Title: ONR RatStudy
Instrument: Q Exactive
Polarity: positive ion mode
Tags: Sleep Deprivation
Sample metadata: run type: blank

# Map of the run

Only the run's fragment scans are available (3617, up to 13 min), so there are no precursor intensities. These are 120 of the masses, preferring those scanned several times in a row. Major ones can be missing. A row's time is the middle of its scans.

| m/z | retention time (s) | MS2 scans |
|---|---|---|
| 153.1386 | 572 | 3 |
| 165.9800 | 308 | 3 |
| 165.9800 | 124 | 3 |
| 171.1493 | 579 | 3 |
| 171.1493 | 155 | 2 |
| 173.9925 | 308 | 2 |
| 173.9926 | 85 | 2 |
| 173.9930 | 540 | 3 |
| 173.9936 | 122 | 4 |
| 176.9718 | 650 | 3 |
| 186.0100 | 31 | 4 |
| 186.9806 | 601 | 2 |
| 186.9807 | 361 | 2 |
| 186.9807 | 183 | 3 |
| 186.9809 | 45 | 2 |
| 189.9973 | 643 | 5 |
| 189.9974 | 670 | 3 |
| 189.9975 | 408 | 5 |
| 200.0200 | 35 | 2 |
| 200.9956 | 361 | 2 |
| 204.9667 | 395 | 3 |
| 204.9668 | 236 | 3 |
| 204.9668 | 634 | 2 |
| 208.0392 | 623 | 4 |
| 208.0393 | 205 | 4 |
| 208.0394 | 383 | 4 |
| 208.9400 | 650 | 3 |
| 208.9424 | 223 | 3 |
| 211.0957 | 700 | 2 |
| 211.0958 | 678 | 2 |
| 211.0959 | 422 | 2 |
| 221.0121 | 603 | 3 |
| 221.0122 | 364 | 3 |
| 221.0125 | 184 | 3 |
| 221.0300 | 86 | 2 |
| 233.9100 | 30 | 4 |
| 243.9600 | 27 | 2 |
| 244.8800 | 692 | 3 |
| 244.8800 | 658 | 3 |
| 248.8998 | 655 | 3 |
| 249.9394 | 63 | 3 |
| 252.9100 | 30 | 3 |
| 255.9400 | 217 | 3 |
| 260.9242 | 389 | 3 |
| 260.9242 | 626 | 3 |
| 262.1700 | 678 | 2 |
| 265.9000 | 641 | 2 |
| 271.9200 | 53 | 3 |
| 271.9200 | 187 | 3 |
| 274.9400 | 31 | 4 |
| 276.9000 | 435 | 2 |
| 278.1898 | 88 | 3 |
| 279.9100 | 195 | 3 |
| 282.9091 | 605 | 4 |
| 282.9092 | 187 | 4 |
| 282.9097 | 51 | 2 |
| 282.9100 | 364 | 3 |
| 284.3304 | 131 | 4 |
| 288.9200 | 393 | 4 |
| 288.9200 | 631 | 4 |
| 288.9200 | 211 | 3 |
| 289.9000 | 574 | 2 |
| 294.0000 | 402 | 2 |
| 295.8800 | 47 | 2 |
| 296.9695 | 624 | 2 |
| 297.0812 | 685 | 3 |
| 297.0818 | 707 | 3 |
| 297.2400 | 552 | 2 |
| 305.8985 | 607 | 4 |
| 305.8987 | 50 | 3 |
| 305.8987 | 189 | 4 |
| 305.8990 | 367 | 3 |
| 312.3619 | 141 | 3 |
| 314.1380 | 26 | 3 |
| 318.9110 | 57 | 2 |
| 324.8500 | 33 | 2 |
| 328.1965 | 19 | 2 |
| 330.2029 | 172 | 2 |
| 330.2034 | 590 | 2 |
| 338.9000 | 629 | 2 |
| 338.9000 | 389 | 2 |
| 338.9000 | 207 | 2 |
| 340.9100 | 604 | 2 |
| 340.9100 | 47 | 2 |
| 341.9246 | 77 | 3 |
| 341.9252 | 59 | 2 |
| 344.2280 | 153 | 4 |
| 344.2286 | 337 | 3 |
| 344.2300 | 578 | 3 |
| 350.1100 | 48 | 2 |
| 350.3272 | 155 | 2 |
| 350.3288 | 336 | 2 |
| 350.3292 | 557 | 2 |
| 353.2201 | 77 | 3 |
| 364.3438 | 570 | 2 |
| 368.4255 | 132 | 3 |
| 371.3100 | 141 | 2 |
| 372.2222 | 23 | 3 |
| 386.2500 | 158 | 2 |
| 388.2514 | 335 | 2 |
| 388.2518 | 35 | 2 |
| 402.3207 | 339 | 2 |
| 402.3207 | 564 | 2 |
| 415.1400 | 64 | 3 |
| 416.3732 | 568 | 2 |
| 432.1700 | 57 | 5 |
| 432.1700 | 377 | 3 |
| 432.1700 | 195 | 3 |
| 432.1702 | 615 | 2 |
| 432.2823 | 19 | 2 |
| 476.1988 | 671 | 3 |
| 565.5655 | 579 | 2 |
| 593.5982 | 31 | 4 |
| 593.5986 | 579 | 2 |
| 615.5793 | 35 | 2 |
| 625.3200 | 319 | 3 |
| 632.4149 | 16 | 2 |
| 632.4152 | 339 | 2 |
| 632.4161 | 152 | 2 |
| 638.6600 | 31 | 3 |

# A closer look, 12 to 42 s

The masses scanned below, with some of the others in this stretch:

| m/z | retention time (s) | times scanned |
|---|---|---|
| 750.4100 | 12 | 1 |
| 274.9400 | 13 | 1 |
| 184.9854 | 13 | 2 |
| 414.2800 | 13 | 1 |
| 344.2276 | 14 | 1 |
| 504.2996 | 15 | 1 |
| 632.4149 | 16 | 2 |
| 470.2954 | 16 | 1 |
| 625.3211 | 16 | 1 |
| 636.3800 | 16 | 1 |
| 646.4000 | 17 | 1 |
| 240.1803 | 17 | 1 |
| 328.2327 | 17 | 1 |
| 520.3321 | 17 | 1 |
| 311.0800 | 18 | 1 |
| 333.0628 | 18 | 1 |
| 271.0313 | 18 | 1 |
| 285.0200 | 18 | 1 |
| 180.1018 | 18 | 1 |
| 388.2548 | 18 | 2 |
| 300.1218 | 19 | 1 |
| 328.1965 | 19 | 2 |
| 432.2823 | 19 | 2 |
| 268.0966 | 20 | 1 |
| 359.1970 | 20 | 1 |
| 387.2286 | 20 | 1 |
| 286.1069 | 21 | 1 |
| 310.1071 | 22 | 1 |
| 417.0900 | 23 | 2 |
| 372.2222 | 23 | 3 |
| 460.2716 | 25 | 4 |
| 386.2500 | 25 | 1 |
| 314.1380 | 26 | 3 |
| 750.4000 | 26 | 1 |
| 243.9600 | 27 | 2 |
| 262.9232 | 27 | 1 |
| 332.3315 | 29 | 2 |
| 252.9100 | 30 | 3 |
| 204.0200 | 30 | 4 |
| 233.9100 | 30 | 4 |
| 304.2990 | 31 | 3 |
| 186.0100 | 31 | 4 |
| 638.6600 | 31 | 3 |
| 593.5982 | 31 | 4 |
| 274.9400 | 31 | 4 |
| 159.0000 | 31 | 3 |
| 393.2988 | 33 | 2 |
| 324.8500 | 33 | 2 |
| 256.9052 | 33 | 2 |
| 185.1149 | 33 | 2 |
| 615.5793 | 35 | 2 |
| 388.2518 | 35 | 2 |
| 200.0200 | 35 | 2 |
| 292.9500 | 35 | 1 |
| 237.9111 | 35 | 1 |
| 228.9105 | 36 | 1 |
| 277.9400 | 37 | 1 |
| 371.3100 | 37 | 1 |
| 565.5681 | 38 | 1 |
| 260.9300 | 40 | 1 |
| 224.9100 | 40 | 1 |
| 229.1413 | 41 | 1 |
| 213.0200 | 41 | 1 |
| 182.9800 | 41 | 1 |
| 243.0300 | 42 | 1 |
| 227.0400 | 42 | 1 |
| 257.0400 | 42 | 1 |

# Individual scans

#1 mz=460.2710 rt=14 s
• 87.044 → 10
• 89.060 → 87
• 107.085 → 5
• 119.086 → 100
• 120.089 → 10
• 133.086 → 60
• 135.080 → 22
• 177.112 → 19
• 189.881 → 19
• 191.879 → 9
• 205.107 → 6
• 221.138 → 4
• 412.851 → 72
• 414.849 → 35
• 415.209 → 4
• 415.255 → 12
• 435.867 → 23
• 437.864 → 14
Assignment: Ion formula probably C27H34N5O2+.

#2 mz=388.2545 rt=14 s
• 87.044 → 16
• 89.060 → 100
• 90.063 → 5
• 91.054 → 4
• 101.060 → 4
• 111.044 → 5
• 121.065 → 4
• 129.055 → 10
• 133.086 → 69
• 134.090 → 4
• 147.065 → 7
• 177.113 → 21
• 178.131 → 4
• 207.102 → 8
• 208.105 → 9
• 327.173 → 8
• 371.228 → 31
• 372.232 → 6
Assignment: [M+NH4]+ of C16H34O9; probably Octaethylene glycol, OCCOCCOCCOCCOCCOCCOCCOCCO or a near isomer.
Possible structures for C16H34O9 [M+NH4]+ (probability):
Octaethylene glycol, OCCOCCOCCOCCOCCOCCOCCOCCO (0.44)
not listed (0.56)
Annotated peaks:
371.228 C16H35O9+ loss of NH3
207.102 C12H15O3+
177.113 C8H17O4+
147.065 C6H11O4+
133.086 C6H13O3+
129.055 C6H9O3+
111.044 C6H7O2+
101.060 C5H9O2+
91.054 C7H7+
89.060 C4H9O2+
87.044 C4H7O2+

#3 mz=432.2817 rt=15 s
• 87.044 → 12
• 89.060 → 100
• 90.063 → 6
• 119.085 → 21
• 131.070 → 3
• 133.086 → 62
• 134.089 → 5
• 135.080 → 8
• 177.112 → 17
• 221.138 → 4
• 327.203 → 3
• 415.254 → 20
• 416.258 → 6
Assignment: [M+NH4]+ of C18H38O10, probably Nonaethylene glycol, OCCOCCOCCOCCOCCOCCOCCOCCOCCO.
Possible structures for C18H38O10 [M+NH4]+ (probability):
Nonaethylene glycol, OCCOCCOCCOCCOCCOCCOCCOCCOCCO (0.86)
not listed (0.14)
Annotated peaks:
415.254 C18H39O10+ loss of NH3
177.112 C8H17O4+ (*CCOCCOCCOCCO)
135.080 C9H11O+
133.086 C6H13O3+ (*CCOCCOCCO)
119.085 C9H11+
89.060 C4H9O2+ (*CCOCCO)
87.044 C4H7O2+

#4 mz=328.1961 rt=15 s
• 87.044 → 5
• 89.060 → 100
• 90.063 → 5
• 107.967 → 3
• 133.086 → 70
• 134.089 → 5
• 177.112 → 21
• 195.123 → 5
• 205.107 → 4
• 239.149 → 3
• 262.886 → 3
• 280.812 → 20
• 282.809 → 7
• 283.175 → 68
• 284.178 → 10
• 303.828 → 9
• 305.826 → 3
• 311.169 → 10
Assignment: [M+NH4]+ of C13H26O8, probably O=COCCOCCOCCOCCOCCOCCO.
Possible structures for C13H26O8 [M+NH4]+ (probability):
O=COCCOCCOCCOCCOCCOCCO (0.72)
not listed (0.28)
Annotated peaks:
311.169 C13H27O8+ loss of NH3
283.175 C12H27O7+ loss of CH3NO
195.123 C8H19O5+
177.112 C8H17O4+ (*CCOCCOCCOCCO)
133.086 C6H13O3+ (*CCOCCOCCO)
89.060 C4H9O2+ (*CCOCCO)
87.044 C4H7O2+

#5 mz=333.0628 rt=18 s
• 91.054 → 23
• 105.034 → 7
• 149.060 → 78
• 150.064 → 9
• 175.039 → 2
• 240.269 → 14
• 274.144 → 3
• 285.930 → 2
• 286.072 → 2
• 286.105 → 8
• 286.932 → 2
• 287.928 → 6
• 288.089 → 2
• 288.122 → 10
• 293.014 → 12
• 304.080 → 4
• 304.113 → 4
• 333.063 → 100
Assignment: [M+Na]+ of C12H14N4O4S, probably Sulfadimethoxine, COc1cc(NS(=O)(=O)c2ccc(N)cc2)nc(OC)n1. Another ion of the same compound would help confirm this.
Annotated peaks:
333.063 precursor
149.060 C9H9O2+
105.034 C7H5O+
91.054 C7H7+

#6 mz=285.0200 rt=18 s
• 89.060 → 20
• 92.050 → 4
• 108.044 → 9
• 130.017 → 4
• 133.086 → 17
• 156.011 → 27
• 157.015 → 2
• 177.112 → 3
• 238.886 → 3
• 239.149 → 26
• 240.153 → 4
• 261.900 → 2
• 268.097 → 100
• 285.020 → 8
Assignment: Ion formula probably C10H10ClN4O2S+. Some main peaks are unassigned, so the spectrum may be mixed.

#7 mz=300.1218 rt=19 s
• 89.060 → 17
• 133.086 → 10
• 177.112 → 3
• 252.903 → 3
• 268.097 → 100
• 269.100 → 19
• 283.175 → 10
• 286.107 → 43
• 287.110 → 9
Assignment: Likely formula C17H17NO4 ([M+H]+, ion C17H18NO4+).
Possible structures for C17H17NO4 [M+H]+ (probability):
COC(=O)c1cc2cc3c4c(c2oc1=O)CCCN4CCC3 (in silico) (0.20)
not listed (0.80)
Annotated peaks:
286.107 C16H16NO4+ loss of CH2
268.097 C16H14NO3+ loss of CH4O

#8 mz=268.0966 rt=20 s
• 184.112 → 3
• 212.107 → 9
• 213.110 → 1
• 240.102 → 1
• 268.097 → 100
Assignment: Composition C16H14NO3+; not identified further.
Annotated peaks:
268.097 precursor
240.102 C15H14NO2+ loss of CO
212.107 C14H14NO+ loss of C2O2
184.112 C13H14N+ loss of C3O3

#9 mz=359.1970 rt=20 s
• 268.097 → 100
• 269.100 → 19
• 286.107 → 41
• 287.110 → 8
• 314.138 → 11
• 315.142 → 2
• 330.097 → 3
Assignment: Ion formula probably C20H27N2O4+. Some main peaks are unassigned, so the spectrum may be mixed.

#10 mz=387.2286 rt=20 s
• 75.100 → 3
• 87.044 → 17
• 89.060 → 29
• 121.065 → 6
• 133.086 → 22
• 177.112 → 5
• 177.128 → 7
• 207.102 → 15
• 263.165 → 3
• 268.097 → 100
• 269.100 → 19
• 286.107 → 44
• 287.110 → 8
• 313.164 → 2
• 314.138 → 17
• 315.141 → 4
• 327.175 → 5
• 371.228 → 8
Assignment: Unknown.

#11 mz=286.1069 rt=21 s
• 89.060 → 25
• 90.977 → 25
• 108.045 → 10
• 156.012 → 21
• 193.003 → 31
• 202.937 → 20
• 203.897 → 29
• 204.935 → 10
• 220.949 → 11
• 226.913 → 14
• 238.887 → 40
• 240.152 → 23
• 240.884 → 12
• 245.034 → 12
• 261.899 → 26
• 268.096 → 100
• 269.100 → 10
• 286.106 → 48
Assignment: Likely formula C16H15NO4 ([M+H]+, ion C16H16NO4+). Some main peaks are unassigned, so the spectrum may be mixed.

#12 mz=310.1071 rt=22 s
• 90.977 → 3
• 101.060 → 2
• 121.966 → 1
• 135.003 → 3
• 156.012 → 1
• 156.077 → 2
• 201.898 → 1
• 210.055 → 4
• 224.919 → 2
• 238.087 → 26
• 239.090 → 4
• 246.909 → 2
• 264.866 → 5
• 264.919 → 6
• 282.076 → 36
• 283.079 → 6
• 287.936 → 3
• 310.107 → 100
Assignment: Mass differences fit C2H4 to 282.076. Tentative formulas, best first: C18H16NO4+, score 0.25.

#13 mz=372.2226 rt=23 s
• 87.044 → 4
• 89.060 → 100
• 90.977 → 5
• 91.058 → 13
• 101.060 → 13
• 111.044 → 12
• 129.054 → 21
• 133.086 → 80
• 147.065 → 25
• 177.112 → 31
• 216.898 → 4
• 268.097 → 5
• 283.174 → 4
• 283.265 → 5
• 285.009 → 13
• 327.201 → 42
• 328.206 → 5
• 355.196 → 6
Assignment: Likely formula C15H30O9 ([M+NH4]+, ion C15H34NO9+). A better scan would help confirm this.
Possible structures for C15H30O9 [M+NH4]+ (probability):
O=C(O)CCOCCOCCOCCOCCOCCOCCO (0.35)
COC(=O)COCCOCCOCCOCCOCCOCCO (0.07)
not listed (0.58)
Annotated peaks:
355.196 C15H31O9+ loss of NH3
327.201 C14H31O8+ loss of CH3NO
283.174 C12H27O7+ loss of C3H7NO2
177.112 C8H17O4+
147.065 C6H11O4+
133.086 C6H13O3+
129.054 C6H9O3+
111.044 C6H7O2+
101.060 C5H9O2+
89.060 C4H9O2+
87.044 C4H7O2+

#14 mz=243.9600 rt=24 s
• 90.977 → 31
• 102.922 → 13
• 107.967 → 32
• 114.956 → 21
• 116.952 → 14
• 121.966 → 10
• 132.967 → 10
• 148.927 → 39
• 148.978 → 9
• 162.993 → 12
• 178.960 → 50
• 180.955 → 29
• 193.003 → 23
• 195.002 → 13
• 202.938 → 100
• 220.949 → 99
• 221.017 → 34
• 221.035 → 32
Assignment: Reads as inorganic or metal-containing ion.

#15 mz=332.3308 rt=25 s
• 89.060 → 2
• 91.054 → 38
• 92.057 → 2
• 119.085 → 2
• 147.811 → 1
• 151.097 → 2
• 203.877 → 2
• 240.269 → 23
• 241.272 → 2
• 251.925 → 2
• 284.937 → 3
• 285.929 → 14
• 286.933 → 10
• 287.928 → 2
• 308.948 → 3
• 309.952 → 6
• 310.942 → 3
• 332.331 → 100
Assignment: [M]+ of C23H42N; a weak lead is Benzyl-dimethyl-tetradecylammonium, CCCCCCCCCCCCCC[N+](C)(C)Cc1ccccc1 or something close to it. A better scan would help confirm this.
Possible structures (probability):
Benzyl-dimethyl-tetradecylammonium, CCCCCCCCCCCCCC[N+](C)(C)Cc1ccccc1 as [M]+ (0.35)
Piptamine(antibiotic), CCCCCCCCCCCCCCCN(C)Cc1ccccc1 as [M+H]+ (0.05)
N-benzylhexadecan-1-amine, CCCCCCCCCCCCCCCCNCc1ccccc1 as [M+H]+ (0.05)
not listed (0.55)
Annotated peaks:
332.331 precursor
240.269 C16H34N+ loss of C7H8
119.085 C9H11+
91.054 C7H7+

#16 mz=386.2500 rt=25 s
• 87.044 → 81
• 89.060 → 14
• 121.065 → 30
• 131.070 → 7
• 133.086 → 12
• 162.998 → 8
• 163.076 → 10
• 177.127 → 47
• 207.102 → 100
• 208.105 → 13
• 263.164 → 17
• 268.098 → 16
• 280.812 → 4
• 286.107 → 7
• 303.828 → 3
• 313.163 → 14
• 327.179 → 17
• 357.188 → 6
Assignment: Unknown.

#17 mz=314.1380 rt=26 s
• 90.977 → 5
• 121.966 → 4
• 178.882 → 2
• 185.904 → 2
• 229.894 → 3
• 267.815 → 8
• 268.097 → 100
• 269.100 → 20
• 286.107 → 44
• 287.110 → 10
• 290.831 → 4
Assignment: Mass differences fit C2H4 to 286.107, C2H6O to 268.097. Tentative formulas, best first: C18H20NO4+, score 0.27.

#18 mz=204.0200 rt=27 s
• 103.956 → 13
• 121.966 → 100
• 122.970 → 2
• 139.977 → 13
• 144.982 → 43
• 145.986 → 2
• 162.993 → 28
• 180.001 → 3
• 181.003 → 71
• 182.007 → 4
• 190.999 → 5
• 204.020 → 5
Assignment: Reads as metal adduct ion.

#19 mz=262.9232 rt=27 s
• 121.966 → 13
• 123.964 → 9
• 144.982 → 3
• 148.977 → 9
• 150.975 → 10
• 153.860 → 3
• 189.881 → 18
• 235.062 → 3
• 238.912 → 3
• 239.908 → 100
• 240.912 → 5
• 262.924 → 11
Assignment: Reads as inorganic or metal-containing ion.

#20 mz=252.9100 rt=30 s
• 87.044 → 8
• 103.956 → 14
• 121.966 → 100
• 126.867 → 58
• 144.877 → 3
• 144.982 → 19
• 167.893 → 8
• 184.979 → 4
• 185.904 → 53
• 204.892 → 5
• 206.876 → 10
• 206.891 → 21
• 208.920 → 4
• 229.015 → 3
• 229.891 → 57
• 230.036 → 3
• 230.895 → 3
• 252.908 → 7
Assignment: Reads as inorganic or metal-containing ion.

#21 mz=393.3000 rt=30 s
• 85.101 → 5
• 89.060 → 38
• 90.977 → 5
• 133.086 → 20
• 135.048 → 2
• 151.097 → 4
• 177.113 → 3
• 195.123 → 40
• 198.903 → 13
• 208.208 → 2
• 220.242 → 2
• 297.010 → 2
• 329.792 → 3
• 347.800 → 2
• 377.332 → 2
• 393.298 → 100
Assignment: Not annotated.

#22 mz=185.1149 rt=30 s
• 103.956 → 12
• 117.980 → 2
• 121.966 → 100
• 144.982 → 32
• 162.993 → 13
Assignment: Reads as inorganic or metal-containing ion.

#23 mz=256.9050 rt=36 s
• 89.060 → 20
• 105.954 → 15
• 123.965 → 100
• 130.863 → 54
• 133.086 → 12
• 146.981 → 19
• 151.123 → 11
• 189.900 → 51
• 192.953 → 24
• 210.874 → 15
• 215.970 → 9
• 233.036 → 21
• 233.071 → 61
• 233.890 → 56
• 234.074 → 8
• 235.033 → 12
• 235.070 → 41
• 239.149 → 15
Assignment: Reads as inorganic or metal-containing ion.

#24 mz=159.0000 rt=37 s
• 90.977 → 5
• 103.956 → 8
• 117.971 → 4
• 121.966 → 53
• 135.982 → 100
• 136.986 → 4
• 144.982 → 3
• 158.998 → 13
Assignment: Reads as inorganic or metal-containing ion.

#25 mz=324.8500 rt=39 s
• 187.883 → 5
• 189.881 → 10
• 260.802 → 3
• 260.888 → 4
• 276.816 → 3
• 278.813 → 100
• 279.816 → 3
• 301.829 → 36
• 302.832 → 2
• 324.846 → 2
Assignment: Reads as inorganic or metal-containing ion.

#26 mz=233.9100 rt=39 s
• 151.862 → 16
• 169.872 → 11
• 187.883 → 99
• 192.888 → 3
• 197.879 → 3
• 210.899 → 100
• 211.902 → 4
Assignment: Reads as inorganic or metal-containing ion.

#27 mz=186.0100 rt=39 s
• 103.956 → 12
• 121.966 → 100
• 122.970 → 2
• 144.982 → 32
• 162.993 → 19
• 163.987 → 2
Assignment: Reads as inorganic or metal-containing ion.

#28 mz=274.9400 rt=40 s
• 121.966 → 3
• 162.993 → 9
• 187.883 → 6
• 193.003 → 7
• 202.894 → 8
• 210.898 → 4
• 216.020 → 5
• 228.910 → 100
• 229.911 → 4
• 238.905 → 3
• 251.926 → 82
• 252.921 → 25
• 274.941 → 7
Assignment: Reads as inorganic or metal-containing ion.

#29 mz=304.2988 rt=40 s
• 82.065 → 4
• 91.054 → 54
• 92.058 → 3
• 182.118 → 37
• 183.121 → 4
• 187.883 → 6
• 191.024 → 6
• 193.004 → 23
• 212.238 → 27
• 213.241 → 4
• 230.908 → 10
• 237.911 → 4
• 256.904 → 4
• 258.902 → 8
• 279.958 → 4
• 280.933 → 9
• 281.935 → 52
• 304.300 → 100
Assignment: [M]+ of C21H38N; probably Benzododecinium, CCCCCCCCCCCC[N+](C)(C)Cc1ccccc1 or a near isomer.

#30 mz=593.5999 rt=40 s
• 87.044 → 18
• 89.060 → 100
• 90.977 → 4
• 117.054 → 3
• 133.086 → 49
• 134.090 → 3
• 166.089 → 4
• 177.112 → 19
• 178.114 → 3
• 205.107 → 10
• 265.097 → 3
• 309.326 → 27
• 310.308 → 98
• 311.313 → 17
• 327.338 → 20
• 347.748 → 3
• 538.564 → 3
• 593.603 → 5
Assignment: Composition C38H77N2O2+; not identified further. A better scan would help confirm this.

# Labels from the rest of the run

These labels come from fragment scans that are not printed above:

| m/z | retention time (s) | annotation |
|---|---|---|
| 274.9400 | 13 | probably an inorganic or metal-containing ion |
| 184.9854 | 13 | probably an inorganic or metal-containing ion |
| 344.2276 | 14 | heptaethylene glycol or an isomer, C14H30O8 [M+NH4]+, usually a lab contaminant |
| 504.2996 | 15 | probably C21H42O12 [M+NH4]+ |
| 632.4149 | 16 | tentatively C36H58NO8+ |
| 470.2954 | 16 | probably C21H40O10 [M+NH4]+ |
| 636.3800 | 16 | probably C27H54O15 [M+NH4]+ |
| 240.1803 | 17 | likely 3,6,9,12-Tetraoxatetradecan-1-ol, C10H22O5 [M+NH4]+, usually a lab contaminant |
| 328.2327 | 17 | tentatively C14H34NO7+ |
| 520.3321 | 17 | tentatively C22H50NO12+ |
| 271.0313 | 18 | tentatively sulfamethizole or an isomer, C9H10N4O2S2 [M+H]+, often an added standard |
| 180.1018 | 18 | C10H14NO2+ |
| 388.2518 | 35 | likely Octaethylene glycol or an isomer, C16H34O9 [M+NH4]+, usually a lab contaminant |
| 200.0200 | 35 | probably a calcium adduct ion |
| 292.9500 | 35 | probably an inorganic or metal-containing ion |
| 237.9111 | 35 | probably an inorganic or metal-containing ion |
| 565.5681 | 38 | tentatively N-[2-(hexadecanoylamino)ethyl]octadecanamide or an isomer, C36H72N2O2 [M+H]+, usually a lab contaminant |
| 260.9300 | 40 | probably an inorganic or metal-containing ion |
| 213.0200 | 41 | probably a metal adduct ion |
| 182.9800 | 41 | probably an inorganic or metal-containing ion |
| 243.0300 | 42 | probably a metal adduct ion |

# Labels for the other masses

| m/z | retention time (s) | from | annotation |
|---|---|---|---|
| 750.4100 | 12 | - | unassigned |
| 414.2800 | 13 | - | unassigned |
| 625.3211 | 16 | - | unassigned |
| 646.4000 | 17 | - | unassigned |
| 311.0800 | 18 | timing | probably [M+H]+ of the molecule that gives 333.0628 (likely Sulfadimethoxine), often an added standard |
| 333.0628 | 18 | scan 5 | likely Sulfadimethoxine, C12H14N4O4S [M+Na]+, often an added standard |
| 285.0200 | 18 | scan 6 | tentatively C10H10ClN4O2S+ (the spectrum may be mixed) |
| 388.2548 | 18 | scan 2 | likely Octaethylene glycol or an isomer, C16H34O9 [M+NH4]+, usually a lab contaminant |
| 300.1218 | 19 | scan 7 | probably C17H17NO4 [M+H]+ |
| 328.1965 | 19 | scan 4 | likely O=COCCOCCOCCOCCOCCOCCO, C13H26O8 [M+NH4]+, usually a lab contaminant |
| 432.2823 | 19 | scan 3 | likely Nonaethylene glycol, C18H38O10 [M+NH4]+, usually a lab contaminant |
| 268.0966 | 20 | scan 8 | C16H14NO3+ |
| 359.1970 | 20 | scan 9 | tentatively C20H27N2O4+ (the spectrum may be mixed) |
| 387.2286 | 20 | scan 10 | unassigned |
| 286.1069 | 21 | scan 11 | probably C16H15NO4 [M+H]+ (the spectrum may be mixed) |
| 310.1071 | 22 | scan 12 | unassigned |
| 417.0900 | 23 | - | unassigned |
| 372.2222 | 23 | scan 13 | probably C15H30O9 [M+NH4]+ |
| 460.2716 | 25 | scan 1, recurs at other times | tentatively C27H34N5O2+ (perhaps background, or a peak's tail) |
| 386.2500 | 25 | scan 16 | unassigned |
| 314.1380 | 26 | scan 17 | unassigned |
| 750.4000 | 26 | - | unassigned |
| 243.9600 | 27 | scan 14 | probably an inorganic or metal-containing ion |
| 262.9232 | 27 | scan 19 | probably an inorganic or metal-containing ion |
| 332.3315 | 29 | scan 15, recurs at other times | tentatively Benzyl-dimethyl-tetradecylammonium or an isomer, C23H42N [M]+, usually a lab contaminant (perhaps background, or a peak's tail) |
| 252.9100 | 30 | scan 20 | probably an inorganic or metal-containing ion |
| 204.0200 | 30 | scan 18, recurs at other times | probably a metal adduct ion (perhaps background, or a peak's tail) |
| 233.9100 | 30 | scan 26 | probably an inorganic or metal-containing ion |
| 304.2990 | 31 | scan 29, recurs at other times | likely Benzododecinium or an isomer, C21H38N [M]+, usually a lab contaminant (perhaps background, or a peak's tail) |
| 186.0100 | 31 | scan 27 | probably an inorganic or metal-containing ion |
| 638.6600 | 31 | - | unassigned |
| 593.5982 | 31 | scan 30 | probably C38H77N2O2+ |
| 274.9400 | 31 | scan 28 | probably an inorganic or metal-containing ion |
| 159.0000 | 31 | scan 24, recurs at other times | probably an inorganic or metal-containing ion (perhaps background, or a peak's tail) |
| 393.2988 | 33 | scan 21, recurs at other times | unassigned (perhaps background, or a peak's tail) |
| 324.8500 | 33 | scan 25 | probably an inorganic or metal-containing ion |
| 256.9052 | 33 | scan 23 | probably an inorganic or metal-containing ion |
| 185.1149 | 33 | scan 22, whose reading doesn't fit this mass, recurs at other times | unassigned (perhaps background, or a peak's tail) |
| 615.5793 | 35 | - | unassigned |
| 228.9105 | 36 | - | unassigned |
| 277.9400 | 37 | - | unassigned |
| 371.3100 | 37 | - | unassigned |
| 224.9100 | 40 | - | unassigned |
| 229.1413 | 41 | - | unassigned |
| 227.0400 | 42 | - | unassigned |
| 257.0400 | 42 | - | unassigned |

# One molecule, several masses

- At 18 s, 2 masses probably come from one molecule, likely Sulfadimethoxine (C12H14N4O4S), often an added standard: 333.0628 [M+Na]+ and 311.0800 [M+H]+.